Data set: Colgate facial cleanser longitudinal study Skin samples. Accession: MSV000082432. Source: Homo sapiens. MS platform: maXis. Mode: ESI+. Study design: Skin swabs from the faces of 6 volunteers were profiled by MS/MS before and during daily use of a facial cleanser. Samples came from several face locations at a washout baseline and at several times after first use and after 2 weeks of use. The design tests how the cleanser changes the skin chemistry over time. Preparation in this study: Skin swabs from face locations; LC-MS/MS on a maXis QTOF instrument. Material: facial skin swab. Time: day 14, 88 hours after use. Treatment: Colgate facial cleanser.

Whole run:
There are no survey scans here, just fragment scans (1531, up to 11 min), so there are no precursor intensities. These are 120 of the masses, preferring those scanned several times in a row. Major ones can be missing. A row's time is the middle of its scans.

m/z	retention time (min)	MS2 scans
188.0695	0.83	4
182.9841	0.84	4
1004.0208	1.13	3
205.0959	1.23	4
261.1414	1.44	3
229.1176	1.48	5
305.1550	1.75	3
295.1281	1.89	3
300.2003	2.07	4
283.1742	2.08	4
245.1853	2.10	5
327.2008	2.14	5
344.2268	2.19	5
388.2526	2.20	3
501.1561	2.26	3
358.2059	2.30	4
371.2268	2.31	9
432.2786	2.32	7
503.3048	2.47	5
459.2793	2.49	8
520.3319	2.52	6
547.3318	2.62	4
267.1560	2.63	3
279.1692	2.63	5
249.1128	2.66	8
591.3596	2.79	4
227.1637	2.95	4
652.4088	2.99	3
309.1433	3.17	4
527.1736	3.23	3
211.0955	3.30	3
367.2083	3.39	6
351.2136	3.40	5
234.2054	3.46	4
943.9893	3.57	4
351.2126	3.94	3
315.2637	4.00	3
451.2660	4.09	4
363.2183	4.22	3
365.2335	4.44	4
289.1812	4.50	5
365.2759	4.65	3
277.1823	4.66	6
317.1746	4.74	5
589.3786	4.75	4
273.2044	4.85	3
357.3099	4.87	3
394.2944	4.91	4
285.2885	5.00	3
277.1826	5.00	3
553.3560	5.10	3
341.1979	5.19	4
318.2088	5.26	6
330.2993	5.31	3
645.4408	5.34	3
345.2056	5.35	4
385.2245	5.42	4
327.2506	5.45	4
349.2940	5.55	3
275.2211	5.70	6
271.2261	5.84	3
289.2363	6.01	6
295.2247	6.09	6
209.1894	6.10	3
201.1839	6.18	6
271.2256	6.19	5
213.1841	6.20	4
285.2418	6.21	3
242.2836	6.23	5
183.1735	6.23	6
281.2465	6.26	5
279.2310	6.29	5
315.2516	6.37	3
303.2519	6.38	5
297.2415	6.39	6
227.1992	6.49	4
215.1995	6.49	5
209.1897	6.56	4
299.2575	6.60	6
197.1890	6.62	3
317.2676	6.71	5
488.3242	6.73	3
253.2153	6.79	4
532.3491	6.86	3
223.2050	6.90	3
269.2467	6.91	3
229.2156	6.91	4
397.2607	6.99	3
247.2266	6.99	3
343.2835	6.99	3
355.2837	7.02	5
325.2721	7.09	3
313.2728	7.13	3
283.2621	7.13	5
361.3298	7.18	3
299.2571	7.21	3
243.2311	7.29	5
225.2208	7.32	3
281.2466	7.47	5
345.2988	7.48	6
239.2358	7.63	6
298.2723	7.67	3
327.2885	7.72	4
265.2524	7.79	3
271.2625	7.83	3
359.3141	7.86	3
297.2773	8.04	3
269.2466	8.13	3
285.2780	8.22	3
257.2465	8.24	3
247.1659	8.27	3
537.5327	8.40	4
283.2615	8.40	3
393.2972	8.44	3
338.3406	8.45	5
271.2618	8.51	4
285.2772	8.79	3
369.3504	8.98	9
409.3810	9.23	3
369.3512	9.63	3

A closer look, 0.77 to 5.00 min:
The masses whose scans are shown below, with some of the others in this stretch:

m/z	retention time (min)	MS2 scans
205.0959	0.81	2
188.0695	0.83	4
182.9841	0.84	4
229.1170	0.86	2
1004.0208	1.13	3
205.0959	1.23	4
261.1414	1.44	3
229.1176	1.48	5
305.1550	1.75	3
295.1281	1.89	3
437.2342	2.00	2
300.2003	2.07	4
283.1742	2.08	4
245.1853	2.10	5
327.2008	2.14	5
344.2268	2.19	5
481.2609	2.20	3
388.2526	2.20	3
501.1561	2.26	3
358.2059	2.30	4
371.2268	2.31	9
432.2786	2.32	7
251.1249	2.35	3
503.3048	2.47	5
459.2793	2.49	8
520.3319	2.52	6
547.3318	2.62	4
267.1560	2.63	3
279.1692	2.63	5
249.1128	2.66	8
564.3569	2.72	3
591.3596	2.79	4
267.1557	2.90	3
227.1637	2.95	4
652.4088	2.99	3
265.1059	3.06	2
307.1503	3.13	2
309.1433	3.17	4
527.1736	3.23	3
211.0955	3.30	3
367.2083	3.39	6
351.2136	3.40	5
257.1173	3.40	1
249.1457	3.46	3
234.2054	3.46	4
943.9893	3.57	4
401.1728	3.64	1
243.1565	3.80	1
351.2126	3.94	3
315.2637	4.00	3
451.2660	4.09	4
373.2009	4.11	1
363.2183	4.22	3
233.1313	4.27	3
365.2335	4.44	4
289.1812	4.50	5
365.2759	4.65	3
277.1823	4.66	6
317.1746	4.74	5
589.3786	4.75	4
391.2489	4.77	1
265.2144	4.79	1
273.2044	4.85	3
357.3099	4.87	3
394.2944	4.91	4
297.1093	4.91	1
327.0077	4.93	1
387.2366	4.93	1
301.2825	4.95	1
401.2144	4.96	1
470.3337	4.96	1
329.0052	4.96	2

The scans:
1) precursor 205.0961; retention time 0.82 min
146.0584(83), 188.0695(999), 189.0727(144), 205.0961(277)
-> [M+H]+ of C11H12N2O2, probably Tryptophan, NC(Cc1c[nH]c2ccccc12)C(=O)O.
Ranked candidates for C11H12N2O2 [M+H]+:
Tryptophan, NC(Cc1c[nH]c2ccccc12)C(=O)O (80%)
not listed (20%)

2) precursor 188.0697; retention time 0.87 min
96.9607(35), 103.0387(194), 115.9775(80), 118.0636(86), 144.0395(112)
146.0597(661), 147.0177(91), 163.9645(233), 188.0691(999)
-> Comes out with scan 1, and together they fit one molecule, C11H12N2O2, as [M+H]+ there and [M+H-NH3]+ here. So this ion is probably C11H10NO2+.

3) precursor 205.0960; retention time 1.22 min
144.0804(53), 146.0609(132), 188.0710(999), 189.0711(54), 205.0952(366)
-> [M+H]+, C11H12N2O2, NC(Cc1c[nH]c2ccccc12)C(=O)O, Tryptophan [level 2] Ambiguous: O=C(O)CNCc1c[nH]c2ccccc12 fits too.

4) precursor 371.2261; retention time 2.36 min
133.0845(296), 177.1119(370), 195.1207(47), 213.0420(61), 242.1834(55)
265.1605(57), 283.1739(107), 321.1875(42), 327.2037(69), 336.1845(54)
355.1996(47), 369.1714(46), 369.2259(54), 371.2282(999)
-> Ion formula C16H35O9+; adduct and structure open.

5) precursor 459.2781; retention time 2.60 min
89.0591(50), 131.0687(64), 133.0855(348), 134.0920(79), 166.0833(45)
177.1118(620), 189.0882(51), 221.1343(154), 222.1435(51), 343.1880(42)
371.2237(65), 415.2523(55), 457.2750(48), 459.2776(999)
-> Level 3: C20H42O11 | [M+H]+ | decaethylene glycol or isomer | OCCOCCOCCOCCOCCOCCOCCOCCOCCOCCO

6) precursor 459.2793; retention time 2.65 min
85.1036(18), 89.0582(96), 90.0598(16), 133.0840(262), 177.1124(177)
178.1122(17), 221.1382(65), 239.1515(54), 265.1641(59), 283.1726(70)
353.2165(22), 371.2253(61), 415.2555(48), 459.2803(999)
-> Level 3: C20H42O11 | [M+H]+ | decaethylene glycol or isomer | OCCOCCOCCOCCOCCOCCOCCOCCOCCOCCO

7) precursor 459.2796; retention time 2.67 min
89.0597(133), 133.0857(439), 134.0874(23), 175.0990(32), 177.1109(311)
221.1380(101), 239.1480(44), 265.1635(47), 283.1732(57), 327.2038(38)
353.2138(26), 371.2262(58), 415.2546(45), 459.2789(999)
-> [M+H]+, C20H42O11, OCCOCCOCCOCCOCCOCCOCCOCCOCCOCCO, decaethylene glycol [level 2]

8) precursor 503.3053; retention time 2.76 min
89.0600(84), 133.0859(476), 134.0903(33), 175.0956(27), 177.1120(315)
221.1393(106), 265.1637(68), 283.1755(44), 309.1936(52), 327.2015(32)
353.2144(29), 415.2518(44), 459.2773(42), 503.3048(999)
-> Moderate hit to undecaethylene glycol, OCCOCCOCCOCCOCCOCCOCCOCCOCCOCCOCCO; C22H46O12 as [M+H]+. The formula is firmer than the structure.

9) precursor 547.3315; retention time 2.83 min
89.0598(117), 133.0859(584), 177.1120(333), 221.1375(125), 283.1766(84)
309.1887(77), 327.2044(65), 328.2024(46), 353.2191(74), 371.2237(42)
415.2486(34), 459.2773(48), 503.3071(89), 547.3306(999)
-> Ion formula C24H51O13+; adduct and structure open.

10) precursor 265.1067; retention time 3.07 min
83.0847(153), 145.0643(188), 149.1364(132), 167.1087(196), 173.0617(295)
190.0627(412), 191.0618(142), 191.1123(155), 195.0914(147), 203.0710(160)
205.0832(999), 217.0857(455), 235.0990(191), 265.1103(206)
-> Ion formula C14H17O5+; adduct and structure open.

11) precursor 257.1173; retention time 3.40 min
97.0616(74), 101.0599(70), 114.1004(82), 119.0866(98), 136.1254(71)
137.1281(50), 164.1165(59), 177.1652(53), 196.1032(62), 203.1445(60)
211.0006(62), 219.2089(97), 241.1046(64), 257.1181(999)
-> Best ion formula, uncertain: C11H22NaO3S+. This ion alone may not settle the call.

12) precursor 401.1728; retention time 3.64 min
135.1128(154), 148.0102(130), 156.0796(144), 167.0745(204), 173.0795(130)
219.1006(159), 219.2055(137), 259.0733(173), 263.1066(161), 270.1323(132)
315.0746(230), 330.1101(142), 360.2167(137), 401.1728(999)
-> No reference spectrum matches. Ranked ion formulas (unconfirmed): C18H29N2O6S+, score 0.27.

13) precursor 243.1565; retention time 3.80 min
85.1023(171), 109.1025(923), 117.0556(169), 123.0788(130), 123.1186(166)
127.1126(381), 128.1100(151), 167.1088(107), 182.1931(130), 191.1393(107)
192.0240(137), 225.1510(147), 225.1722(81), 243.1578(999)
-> Best ion formula, uncertain: C13H23O4+. This scan alone may not settle the call.

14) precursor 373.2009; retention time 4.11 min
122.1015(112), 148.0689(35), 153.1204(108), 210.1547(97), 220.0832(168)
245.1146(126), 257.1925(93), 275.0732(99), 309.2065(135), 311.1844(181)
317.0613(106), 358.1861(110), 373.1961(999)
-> Best ion formula, uncertain: C20H30NaO5+. This ion alone may not settle the call.

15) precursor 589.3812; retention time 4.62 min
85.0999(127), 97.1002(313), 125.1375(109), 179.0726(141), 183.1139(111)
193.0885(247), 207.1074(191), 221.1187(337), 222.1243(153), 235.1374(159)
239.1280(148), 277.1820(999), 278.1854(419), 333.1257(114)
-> Ion formula C28H61O8S2+; adduct and structure open.

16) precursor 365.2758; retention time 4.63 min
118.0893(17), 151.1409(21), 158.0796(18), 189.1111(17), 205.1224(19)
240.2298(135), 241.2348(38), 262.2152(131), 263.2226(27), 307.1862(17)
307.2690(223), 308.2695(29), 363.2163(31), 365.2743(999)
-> Lauramidopropyl betaine, CCCCCCCCCCCC(=O)NCCC[N+](C)(C)CC(=O)[O-] or a close isomer (C19H38N2O3, [M+Na]+).

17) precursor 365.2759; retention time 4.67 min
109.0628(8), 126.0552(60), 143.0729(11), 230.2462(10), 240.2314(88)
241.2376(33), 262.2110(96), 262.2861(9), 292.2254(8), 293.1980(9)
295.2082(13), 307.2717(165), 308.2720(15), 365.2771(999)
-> Lauramidopropyl betaine, CCCCCCCCCCCC(=O)NCCC[N+](C)(C)CC(=O)[O-] or a close isomer (C19H38N2O3, [M+Na]+).

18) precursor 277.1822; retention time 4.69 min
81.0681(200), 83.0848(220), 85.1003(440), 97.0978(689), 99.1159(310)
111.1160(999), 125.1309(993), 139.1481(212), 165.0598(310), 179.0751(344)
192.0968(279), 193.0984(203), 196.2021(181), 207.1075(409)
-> Ion formula C14H29O3S+; adduct and structure open.

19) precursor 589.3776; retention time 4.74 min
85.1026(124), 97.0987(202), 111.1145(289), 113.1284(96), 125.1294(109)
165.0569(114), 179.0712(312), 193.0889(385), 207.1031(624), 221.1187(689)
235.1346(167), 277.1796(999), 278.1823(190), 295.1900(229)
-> Ion formula C28H61O8S2+; adduct and structure open.

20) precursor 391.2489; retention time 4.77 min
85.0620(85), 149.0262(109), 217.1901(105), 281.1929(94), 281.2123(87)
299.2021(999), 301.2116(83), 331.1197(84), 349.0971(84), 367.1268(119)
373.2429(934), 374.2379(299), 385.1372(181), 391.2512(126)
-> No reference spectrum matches. No confident formula.

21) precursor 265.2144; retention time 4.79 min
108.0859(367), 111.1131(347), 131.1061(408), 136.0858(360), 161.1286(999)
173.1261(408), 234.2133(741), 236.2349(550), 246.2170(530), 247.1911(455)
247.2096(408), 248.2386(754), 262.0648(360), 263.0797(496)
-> Best ion formula, uncertain: C17H29O2+. This scan alone may not settle the call. Some main peaks are unassigned, so the spectrum may be mixed.

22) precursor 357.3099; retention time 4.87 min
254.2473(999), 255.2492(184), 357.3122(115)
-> Ion formula C20H41N2O3+; adduct and structure open.

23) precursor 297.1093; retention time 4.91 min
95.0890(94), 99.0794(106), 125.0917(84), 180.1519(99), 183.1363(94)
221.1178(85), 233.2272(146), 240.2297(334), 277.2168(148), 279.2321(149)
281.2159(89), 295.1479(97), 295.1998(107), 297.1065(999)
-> Best ion formula, uncertain: C13H17N2O6+. The call may need more than this one scan.

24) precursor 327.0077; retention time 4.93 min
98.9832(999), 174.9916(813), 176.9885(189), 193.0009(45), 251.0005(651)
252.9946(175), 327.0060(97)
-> Ion formula C9H19Cl3O4P+; adduct and structure open. This scan alone may not settle the call.

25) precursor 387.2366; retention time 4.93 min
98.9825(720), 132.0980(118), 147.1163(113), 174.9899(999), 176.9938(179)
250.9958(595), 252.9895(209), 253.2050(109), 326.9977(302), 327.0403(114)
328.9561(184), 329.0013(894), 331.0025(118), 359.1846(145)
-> Best ion formula, uncertain: C18H36NaO7+. This ion alone may not settle the call. Some main peaks are unassigned, so the spectrum may be mixed.

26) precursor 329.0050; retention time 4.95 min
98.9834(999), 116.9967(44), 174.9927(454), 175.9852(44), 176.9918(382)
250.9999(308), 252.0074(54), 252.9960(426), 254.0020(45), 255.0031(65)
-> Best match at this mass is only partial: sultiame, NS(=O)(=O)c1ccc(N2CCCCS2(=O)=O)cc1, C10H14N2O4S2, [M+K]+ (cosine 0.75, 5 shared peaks). No confident formula.

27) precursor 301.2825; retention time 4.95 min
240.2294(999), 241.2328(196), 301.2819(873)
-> Tentatively lauramidopropyl dimethylamine oxide, CCCCCCCCCCCC(=O)NCCC[N+](C)(C)[O-] or a related isomer (C17H36N2O2, [M+H]+). Class: Fatty Acyls.

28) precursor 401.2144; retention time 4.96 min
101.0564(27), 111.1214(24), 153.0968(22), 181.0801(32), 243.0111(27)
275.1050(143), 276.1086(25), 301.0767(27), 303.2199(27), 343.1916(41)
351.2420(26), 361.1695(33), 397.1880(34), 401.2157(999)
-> Ion formula C18H34NaO8+; adduct and structure open. This scan alone may not settle the call.

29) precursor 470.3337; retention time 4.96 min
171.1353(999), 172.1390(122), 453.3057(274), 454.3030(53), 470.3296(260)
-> Best ion formula, uncertain: C22H48NO9+. This ion alone may not settle the call. Some main peaks are unassigned, so the spectrum may be mixed.

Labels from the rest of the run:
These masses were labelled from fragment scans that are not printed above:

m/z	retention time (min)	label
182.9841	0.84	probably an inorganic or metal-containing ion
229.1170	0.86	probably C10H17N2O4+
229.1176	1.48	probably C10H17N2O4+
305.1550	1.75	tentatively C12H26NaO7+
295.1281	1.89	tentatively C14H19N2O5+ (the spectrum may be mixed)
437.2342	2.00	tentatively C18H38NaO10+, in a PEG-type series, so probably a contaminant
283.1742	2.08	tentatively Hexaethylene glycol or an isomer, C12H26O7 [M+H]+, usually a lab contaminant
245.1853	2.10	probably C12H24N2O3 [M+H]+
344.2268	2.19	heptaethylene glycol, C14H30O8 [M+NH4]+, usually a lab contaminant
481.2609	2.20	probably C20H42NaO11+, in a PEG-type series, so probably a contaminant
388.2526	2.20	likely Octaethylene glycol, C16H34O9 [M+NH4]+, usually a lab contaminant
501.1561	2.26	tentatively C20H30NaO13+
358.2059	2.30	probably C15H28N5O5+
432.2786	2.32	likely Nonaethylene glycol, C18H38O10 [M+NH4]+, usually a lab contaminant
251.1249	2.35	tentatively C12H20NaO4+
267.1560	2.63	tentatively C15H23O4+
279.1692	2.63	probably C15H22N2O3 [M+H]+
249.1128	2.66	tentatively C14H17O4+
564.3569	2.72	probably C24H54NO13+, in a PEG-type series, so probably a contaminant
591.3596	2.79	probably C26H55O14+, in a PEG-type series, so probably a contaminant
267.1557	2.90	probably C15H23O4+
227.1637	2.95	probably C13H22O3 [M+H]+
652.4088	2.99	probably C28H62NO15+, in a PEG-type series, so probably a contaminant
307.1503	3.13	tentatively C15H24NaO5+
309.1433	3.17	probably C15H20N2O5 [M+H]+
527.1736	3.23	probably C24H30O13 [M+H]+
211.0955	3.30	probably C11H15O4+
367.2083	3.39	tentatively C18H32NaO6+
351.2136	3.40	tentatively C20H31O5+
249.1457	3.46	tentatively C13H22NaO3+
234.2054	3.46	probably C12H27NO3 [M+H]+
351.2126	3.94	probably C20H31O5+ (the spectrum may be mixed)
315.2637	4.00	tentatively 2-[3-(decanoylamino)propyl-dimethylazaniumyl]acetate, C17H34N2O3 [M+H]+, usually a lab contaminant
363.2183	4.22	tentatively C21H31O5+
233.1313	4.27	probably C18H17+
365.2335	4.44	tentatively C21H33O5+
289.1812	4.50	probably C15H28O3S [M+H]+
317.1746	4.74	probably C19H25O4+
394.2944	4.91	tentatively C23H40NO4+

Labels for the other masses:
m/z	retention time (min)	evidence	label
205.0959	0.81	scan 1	likely Tryptophan, C11H12N2O2 [M+H]+
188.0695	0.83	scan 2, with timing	probably [M+H-NH3]+ of the molecule that gives 205.0959 (likely Tryptophan)
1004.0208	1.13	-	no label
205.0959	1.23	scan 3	putatively Tryptophan or an isomer, C11H12N2O2 [M+H]+
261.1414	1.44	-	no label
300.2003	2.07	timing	probably [M+NH4]+ of the molecule that gives 283.1742 (tentatively Hexaethylene glycol or an isomer), usually a lab contaminant
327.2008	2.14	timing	probably [M+H]+ of the molecule that gives 344.2268 (heptaethylene glycol), usually a lab contaminant
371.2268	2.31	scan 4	C16H35O9+, in a PEG-type series, so probably a contaminant
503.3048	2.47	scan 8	tentatively undecaethylene glycol or an isomer, C22H46O12 [M+H]+, usually a lab contaminant
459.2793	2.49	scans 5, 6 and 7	putatively decaethylene glycol, C20H42O11 [M+H]+, usually a lab contaminant
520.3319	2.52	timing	probably [M+NH4]+ of the molecule that gives 503.3048 (tentatively undecaethylene glycol or an isomer), usually a lab contaminant
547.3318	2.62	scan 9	C24H51O13+, in a PEG-type series, so probably a contaminant
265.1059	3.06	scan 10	C14H17O5+
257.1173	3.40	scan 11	tentatively C11H22NaO3S+
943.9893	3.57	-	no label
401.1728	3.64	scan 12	no label
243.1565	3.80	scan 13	tentatively C13H23O4+
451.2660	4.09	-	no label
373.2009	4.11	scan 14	tentatively C20H30NaO5+
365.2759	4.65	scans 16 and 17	Lauramidopropyl betaine or an isomer, C19H38N2O3 [M+Na]+, usually a lab contaminant
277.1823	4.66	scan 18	C14H29O3S+
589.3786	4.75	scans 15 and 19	C28H61O8S2+
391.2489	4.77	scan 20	no label
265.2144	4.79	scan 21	tentatively C17H29O2+ (the spectrum may be mixed)
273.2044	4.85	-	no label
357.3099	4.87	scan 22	C20H41N2O3+
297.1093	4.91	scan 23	tentatively C13H17N2O6+
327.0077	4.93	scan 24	probably C9H19Cl3O4P+
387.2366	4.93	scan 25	tentatively C18H36NaO7+ (the spectrum may be mixed)
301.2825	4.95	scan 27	tentatively lauramidopropyl dimethylamine oxide or an isomer, C17H36N2O2 [M+H]+, usually a lab contaminant
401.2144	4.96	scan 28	probably C18H34NaO8+
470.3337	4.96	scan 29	tentatively C22H48NO9+ (the spectrum may be mixed)
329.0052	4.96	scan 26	no label

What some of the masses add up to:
- At 0.81 min, 2 masses probably come from one molecule, likely Tryptophan (C11H12N2O2): 205.0959 [M+H]+ and 188.0695 [M+H-NH3]+.
- At 2.08 min, 2 masses probably come from one molecule, tentatively Hexaethylene glycol or an isomer (C12H26O7), usually a lab contaminant: 283.1742 [M+H]+ and 300.2003 [M+NH4]+.
- At 2.19 min, 2 masses probably come from one molecule, heptaethylene glycol (C14H30O8), usually a lab contaminant: 344.2268 [M+NH4]+ and 327.2008 [M+H]+.
- At 2.47 min, 2 masses probably come from one molecule, tentatively undecaethylene glycol or an isomer (C22H46O12), usually a lab contaminant: 503.3048 [M+H]+ and 520.3319 [M+NH4]+.